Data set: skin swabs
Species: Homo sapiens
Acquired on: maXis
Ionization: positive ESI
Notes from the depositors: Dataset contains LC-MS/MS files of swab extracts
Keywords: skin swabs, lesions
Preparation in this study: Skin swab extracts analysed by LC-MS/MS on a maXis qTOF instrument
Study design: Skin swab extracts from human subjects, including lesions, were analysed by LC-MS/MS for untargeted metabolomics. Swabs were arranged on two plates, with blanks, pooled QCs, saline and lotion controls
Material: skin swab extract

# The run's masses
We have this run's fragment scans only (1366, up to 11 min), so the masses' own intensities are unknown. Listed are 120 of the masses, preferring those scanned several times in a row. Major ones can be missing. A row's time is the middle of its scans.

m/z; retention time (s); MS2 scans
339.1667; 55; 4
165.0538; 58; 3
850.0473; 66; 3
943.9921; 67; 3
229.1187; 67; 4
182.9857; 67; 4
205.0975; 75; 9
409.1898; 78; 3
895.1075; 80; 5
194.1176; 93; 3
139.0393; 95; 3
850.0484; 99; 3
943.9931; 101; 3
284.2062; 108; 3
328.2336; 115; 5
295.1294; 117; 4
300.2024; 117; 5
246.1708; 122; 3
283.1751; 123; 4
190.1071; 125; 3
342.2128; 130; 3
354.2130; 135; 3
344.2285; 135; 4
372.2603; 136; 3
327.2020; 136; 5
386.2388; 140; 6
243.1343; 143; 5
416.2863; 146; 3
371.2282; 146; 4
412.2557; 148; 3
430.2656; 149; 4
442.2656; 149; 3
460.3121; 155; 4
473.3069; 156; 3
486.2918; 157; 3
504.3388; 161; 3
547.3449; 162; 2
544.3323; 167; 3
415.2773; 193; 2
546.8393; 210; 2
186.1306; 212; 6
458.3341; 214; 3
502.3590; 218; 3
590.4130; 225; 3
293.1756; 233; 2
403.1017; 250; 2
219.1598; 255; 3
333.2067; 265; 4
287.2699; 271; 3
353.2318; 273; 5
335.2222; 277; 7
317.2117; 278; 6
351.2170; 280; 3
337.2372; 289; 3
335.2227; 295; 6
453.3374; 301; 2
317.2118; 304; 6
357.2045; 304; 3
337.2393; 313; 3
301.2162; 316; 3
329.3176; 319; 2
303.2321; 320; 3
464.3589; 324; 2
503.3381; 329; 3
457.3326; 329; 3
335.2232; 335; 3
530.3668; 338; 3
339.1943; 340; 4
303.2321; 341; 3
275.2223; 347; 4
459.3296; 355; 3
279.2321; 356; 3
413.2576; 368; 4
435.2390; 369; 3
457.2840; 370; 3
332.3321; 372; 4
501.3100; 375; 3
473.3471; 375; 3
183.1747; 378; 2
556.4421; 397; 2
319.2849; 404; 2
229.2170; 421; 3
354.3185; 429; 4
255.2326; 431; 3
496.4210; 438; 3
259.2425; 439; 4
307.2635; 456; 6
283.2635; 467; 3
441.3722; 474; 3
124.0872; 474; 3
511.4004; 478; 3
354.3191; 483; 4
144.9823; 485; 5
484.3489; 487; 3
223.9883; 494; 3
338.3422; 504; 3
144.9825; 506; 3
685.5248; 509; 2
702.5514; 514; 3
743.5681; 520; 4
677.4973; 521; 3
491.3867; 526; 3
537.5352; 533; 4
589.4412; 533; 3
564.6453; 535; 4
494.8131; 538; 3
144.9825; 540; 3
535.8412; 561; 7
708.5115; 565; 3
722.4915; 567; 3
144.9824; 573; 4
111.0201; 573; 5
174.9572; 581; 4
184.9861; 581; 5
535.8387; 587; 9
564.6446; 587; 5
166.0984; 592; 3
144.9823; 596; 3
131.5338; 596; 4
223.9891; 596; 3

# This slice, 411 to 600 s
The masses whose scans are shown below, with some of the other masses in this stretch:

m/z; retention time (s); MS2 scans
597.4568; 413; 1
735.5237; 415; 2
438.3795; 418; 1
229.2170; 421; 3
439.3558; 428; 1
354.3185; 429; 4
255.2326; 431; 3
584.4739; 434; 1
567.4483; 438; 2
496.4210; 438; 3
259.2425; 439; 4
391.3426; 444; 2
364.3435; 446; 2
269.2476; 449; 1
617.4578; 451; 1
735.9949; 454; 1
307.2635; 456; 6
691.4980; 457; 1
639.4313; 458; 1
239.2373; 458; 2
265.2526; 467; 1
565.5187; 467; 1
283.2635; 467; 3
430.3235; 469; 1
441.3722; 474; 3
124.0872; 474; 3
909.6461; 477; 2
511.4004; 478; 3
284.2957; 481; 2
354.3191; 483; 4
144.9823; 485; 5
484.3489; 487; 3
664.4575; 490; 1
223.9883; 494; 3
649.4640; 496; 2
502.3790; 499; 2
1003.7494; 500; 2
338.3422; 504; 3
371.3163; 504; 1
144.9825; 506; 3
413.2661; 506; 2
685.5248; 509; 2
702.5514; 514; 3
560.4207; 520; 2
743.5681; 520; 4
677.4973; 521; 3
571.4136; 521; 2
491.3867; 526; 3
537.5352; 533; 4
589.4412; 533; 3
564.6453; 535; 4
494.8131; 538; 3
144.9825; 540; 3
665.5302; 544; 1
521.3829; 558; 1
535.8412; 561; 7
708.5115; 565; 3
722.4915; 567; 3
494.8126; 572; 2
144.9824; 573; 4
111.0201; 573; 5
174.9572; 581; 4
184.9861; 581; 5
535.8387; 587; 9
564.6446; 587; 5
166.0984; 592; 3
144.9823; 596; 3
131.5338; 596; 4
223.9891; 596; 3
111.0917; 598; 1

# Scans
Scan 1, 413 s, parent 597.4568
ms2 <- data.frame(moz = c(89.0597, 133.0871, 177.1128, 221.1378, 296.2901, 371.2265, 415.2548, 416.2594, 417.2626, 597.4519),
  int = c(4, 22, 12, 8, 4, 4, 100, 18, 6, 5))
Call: Ion C31H65O10+, likely [M+H]+ of C31H64O10; structure open. (p = 0.94). Likely class: Organooxygen compounds.
Candidates for C31H64O10 [M+H]+, with the chance of each:
- 0.07 CCCCCCCCCCCC(C)OCCOCCOCCOCCOCCOCCOCCOCCOCCO (in silico)
- 0.06 CCCCCCCCCCCCCOCCOCCOCCOCCOCCOCCOCCOCCOCCO
- 0.04 CCCCCCCC(CCCCC)OCCOCCOCCOCCOCCOCCOCCOCCOCCO
- 0.83 other
Fragment ions:
- 89.0597 C4H9O2+
- 133.0871 C6H13O3+
- 177.1128 C8H17O4+
- 221.1378 C10H21O5+
- 371.2265 C16H35O9+
- 415.2548 C18H39O10+
- 597.4519 C31H65O10+ precursor

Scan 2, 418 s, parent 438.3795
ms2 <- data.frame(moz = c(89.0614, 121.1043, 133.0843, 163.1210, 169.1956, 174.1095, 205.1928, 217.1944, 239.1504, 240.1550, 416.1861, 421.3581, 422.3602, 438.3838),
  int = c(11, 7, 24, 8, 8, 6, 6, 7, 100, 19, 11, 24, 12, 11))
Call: Ion formula C23H52NO6+; adduct and structure open. This ion alone may not settle the call. (p = 0.94).
Fragment ions:
- 169.1956 C12H25+
- 205.1928 C15H25+
- 217.1944 C16H25+
- 239.1504 C10H23O6+

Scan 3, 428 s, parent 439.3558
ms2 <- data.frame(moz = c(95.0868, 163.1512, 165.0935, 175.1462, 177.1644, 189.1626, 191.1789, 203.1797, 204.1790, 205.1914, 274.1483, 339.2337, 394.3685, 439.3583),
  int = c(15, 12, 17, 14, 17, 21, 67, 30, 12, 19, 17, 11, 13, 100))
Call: Ion formula C30H47O2+; adduct and structure open. (p = 0.98). Likely class: Prenol lipids.
Fragment ions:
- 95.0868 C7H11+
- 175.1462 C13H19+
- 177.1644 C13H21+
- 189.1626 C14H21+
- 191.1789 C14H23+
- 203.1797 C15H23+
- 339.2337 C23H31O2+
- 439.3583 C30H47O2+ precursor

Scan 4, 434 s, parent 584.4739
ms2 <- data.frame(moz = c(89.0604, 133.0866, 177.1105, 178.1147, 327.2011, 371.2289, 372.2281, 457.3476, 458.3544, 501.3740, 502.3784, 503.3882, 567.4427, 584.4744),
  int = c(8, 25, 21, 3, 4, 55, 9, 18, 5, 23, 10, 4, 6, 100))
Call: Tentatively CCCCCCCCCCCCCCOCCOCCOCCOCCOCCOCCOCCOCCO or a related isomer (C30H62O9, [M+NH4]+). (p = 0.68).
Fragment ions:
- 89.0604 C4H9O2+
- 133.0866 C6H13O3+
- 177.1105 C8H17O4+
- 327.2011 C14H31O8+
- 371.2289 C16H35O9+
- 503.3882 C28H55O7+
- 567.4427 C30H63O9+ (NH3 lost)
- 584.4744 C30H66NO9+ precursor

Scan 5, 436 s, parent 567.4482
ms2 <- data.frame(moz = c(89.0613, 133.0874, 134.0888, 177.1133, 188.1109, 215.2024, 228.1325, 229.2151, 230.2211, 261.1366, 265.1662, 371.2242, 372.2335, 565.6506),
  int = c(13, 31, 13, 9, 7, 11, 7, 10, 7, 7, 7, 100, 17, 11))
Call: Appears at about the same time as scan 4, and together they fit one molecule, C30H62O9, as [M+NH4]+ there and [M+H]+ here. The ion is then C30H63O9+.
Candidates for C30H62O9 [M+H]+, with the chance of each:
- 0.27 CCCCCCCCCCCCCCOCCOCCOCCOCCOCCOCCOCCOCCO
- 0.07 CC(C)(C)OCCCCCCCCCCCCOCCOCCOCCOCCOCCOCCOCCO
- 0.66 other
Fragment ions:
- 89.0613 C4H9O2+
- 133.0874 C6H13O3+
- 177.1133 C8H17O4+
- 215.2024 C13H27O2+
- 229.2151 C14H29O2+
- 265.1662 C12H25O6+
- 371.2242 C16H35O9+

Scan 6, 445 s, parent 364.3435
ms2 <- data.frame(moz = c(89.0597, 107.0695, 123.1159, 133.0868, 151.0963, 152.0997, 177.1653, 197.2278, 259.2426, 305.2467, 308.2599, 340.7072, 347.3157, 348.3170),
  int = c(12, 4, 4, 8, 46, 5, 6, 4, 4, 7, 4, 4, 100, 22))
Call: Ion C20H46NO4+, likely [M+NH4]+ of C20H42O4; structure open. (p = 0.95). Likely class: Organooxygen compounds.
Candidates for C20H42O4 [M+NH4]+, with the chance of each:
- 0.47 2-[2-(2-tetradecoxyethoxy)ethoxy]ethanol, CCCCCCCCCCCCCCOCCOCCOCCO
- 0.53 other
Fragment ions:
- 107.0695 C4H11O3+
- 151.0963 C6H15O4+
- 177.1653 C13H21+
- 347.3157 C20H43O4+ (NH3 lost)

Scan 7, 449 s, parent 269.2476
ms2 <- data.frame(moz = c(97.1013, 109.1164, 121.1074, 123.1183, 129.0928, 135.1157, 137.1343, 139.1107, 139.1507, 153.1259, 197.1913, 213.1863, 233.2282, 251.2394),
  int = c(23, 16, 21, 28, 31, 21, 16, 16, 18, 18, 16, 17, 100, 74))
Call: Ion C17H33O2+, likely [M+H]+ of C17H32O2; structure open. (p = 0.92).
Fragment ions:
- 97.1013 C7H13+
- 123.1183 C9H15+
- 135.1157 C10H15+
- 139.1107 C9H15O+
- 153.1259 C10H17O+
- 197.1913 C13H25O+ (C4H8O lost)
- 213.1863 C13H25O2+ (C4H8 lost)
- 233.2282 C17H29+ (2 H2O lost)
- 251.2394 C17H31O+ (H2O lost)

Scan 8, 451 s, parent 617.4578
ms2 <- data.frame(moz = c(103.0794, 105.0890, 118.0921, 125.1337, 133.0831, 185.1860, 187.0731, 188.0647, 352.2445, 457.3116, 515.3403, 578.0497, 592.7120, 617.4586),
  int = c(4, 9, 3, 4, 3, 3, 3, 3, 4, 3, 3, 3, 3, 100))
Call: Low-mass fragments fit 125.1337 C9H17+, 105.0890 C5H13O2+.

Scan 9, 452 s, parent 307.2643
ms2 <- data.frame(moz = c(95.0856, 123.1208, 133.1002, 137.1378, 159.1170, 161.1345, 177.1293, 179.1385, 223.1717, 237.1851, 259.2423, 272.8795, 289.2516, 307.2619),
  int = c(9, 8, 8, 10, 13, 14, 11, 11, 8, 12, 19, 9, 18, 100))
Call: Ion formula C20H35O2+; adduct and structure open. (p = 0.96).
Fragment ions:
- 95.0856 C7H11+
- 133.1002 C10H13+
- 159.1170 C12H15+
- 237.1851 C15H25O2+ (C5H10 lost)
- 259.2423 C19H31+ (CH4O2 lost)
- 289.2516 C20H33O+ (H2O lost)
- 307.2619 C20H35O2+ precursor

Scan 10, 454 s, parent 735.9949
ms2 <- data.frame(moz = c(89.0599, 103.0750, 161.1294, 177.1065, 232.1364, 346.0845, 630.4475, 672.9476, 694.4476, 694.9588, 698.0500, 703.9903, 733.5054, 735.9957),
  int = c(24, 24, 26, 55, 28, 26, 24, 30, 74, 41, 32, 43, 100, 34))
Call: Low-mass fragments fit 89.0599 C4H9O2+. Often a marker: 89.0599 (polyethylene glycol unit); isomers are possible.

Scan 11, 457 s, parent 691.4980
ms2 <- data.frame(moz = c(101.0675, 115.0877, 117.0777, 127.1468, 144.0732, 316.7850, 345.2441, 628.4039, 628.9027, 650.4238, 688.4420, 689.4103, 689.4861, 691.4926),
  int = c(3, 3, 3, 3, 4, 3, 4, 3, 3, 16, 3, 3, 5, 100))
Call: Low-mass fragments fit 127.1468 C9H19+, 115.0877 C5H11N2O+.

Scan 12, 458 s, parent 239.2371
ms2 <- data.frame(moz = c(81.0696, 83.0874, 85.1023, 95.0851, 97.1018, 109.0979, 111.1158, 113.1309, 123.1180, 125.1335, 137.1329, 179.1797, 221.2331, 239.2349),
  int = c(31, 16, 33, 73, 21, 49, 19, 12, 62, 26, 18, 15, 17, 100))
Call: Ion formula C16H31O+; adduct and structure open. (p = 1.00). Likely class: Fatty Acyls.
Fragment ions:
- 81.0696 C6H9+
- 85.1023 C6H13+
- 95.0851 C7H11+
- 97.1018 C7H13+
- 111.1158 C8H15+
- 113.1309 C8H17+
- 123.1180 C9H15+
- 125.1335 C9H17+
- 137.1329 C10H17+
- 179.1797 C13H23+ (C3H8O lost)
- 239.2349 C16H31O+ precursor

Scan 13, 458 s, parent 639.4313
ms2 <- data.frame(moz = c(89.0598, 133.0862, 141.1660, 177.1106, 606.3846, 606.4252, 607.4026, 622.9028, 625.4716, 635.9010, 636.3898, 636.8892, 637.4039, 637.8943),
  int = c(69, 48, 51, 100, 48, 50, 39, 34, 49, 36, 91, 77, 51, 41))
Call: Mass differences fit CH4O to 607.4026. Low-mass fragments fit 89.0598 C4H9O2+. Often a marker: 89.0598 (polyethylene glycol unit); isomers are possible.

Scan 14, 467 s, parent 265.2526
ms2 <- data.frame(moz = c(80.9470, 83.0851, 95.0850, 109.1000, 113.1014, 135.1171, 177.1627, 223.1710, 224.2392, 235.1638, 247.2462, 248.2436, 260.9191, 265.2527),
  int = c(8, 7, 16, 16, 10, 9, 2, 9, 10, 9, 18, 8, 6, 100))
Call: Tentative composition C18H33O+. This ion alone may not settle the call.

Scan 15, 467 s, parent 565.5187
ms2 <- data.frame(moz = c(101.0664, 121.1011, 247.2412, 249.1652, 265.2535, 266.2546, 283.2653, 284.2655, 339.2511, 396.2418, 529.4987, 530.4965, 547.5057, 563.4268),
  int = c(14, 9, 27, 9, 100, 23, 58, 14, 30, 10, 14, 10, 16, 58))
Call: Ion formula C36H69O4+; adduct and structure open. (p = 0.95).
Fragment ions:
- 121.1011 C9H13+
- 247.2412 C18H31+
- 265.2535 C18H33O+
- 283.2653 C18H35O2+
- 339.2511 C20H35O4+
- 529.4987 C36H65O2+ (2 H2O lost)
- 547.5057 C36H67O3+ (H2O lost)

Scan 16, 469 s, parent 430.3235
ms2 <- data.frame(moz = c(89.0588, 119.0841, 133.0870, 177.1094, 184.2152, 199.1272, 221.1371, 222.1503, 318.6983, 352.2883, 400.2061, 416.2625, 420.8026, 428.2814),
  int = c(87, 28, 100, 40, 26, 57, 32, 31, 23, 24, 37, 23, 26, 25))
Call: Low-mass fragments fit 89.0588 C4H9O2+. Often a marker: 89.0588 (polyethylene glycol unit); isomers are possible.

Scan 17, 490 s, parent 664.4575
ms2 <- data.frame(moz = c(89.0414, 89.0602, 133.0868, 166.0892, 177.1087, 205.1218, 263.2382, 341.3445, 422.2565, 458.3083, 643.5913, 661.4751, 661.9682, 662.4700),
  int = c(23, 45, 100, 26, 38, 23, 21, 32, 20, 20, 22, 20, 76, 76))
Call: Low-mass fragments fit 89.0602 C4H9O2+. Often a marker: 89.0602 (polyethylene glycol unit); isomers are possible.

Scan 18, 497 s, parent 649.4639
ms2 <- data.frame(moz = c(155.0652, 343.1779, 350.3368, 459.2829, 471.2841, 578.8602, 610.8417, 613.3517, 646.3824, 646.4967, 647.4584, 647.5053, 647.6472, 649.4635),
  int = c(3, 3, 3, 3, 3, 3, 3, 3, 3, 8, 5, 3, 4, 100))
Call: Unknown.

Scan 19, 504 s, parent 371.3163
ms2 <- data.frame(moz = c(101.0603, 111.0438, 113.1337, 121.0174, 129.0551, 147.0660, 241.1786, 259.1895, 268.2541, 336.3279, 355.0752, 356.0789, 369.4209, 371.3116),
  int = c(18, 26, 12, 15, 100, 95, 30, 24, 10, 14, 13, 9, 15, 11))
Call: Tentative: Di(2-ethylhexyl) adipate (C22H42O4, [M+H]+), CCC(CCCC)COC(=O)CCCCC(=O)OCC(CC)CCCC, or a close isomer. Belongs to Fatty Acyls.
Fragment ions:
- 101.0603 C5H9O2+
- 111.0438 C6H7O2+
- 129.0551 C6H9O3+
- 147.0660 C6H11O4+
- 241.1786 C14H25O3+
- 259.1895 C14H27O4+
- 371.3116 C22H43O4+ precursor

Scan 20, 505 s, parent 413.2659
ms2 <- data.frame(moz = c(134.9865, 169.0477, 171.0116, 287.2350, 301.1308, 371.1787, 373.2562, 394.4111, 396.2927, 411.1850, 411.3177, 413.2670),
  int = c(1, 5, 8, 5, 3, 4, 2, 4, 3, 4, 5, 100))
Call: Ion formula C24H38NaO4+; adduct and structure open. A better scan would help confirm this.

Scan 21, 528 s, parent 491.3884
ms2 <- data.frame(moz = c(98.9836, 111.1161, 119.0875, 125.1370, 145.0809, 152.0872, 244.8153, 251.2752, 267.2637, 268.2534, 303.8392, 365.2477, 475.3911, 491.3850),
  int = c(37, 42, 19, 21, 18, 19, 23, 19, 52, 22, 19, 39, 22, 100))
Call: Low-mass fragments fit 111.1161 C8H15+.

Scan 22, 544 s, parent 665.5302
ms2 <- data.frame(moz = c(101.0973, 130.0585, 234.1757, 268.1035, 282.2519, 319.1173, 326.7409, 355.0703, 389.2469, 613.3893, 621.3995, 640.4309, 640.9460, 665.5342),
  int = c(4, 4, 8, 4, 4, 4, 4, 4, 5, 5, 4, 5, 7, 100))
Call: Unassigned.

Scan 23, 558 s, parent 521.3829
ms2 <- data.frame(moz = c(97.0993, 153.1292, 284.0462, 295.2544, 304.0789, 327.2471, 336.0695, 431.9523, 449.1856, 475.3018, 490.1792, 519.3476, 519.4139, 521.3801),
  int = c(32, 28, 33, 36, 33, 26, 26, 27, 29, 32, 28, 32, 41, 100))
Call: Low-mass fragments fit 97.0993 C7H13+.

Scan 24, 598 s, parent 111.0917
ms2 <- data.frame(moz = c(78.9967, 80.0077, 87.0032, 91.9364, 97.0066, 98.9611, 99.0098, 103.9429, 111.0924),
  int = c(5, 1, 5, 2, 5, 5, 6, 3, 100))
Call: Tentative composition C6H11N2+.

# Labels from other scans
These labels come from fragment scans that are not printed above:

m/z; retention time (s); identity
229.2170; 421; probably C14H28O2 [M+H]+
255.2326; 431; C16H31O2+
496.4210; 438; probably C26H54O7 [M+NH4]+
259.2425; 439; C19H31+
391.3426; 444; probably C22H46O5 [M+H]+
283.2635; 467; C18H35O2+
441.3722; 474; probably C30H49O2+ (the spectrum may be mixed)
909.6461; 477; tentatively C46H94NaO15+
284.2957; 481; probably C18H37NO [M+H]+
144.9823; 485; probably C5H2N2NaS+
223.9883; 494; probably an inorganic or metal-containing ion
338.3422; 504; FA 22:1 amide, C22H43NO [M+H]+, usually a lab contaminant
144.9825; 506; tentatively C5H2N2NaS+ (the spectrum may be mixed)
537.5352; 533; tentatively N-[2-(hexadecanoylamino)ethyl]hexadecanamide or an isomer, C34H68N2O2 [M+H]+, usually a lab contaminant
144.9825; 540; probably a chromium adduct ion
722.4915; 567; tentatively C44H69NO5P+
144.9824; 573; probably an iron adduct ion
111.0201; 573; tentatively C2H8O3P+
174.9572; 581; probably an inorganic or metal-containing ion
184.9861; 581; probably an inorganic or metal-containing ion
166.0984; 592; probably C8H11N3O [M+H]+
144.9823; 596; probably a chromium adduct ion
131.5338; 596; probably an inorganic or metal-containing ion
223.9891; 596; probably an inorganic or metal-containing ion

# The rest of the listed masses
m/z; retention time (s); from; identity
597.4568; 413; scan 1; probably C31H64O10 [M+H]+, in a PEG-type series, so probably a contaminant
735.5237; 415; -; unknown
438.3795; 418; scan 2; probably C23H52NO6+
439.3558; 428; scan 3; C30H47O2+
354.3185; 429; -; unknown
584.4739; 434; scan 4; tentatively CCCCCCCCCCCCCCOCCOCCOCCOCCOCCOCCOCCOCCO or an isomer, C30H62O9 [M+NH4]+, usually a lab contaminant
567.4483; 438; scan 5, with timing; probably [M+H]+ of the molecule that gives 584.4739 (tentatively CCCCCCCCCCCCCCOCCOCCOCCOCCOCCOCCOCCOCCO or an isomer), usually a lab contaminant
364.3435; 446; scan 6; probably C20H42O4 [M+NH4]+
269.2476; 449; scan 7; probably C17H32O2 [M+H]+
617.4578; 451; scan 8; unknown
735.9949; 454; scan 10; unknown
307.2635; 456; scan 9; C20H35O2+
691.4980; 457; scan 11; unknown
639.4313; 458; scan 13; unknown
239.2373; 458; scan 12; C16H31O+
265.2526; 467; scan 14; tentatively C18H33O+
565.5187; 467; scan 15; C36H69O4+
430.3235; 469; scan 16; unknown
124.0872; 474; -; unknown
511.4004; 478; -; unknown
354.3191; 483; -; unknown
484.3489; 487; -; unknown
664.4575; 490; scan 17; unknown
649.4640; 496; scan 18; unknown
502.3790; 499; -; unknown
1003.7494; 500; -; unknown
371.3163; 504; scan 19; tentatively Di(2-ethylhexyl) adipate or an isomer, C22H42O4 [M+H]+, usually a lab contaminant
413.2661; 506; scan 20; probably C24H38NaO4+
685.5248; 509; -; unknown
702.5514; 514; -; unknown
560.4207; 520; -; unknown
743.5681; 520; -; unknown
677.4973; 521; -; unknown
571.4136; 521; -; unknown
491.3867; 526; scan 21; unknown
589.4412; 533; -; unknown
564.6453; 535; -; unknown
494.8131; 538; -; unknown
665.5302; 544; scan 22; unknown
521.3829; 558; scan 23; unknown
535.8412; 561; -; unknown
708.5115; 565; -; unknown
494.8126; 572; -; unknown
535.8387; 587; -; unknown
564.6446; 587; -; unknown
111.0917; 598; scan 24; tentatively C6H11N2+

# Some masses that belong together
- At 434 s, 2 masses probably come from one molecule, tentatively CCCCCCCCCCCCCCOCCOCCOCCOCCOCCOCCOCCOCCO or an isomer (C30H62O9), usually a lab contaminant: 584.4739 [M+NH4]+ and 567.4483 [M+H]+.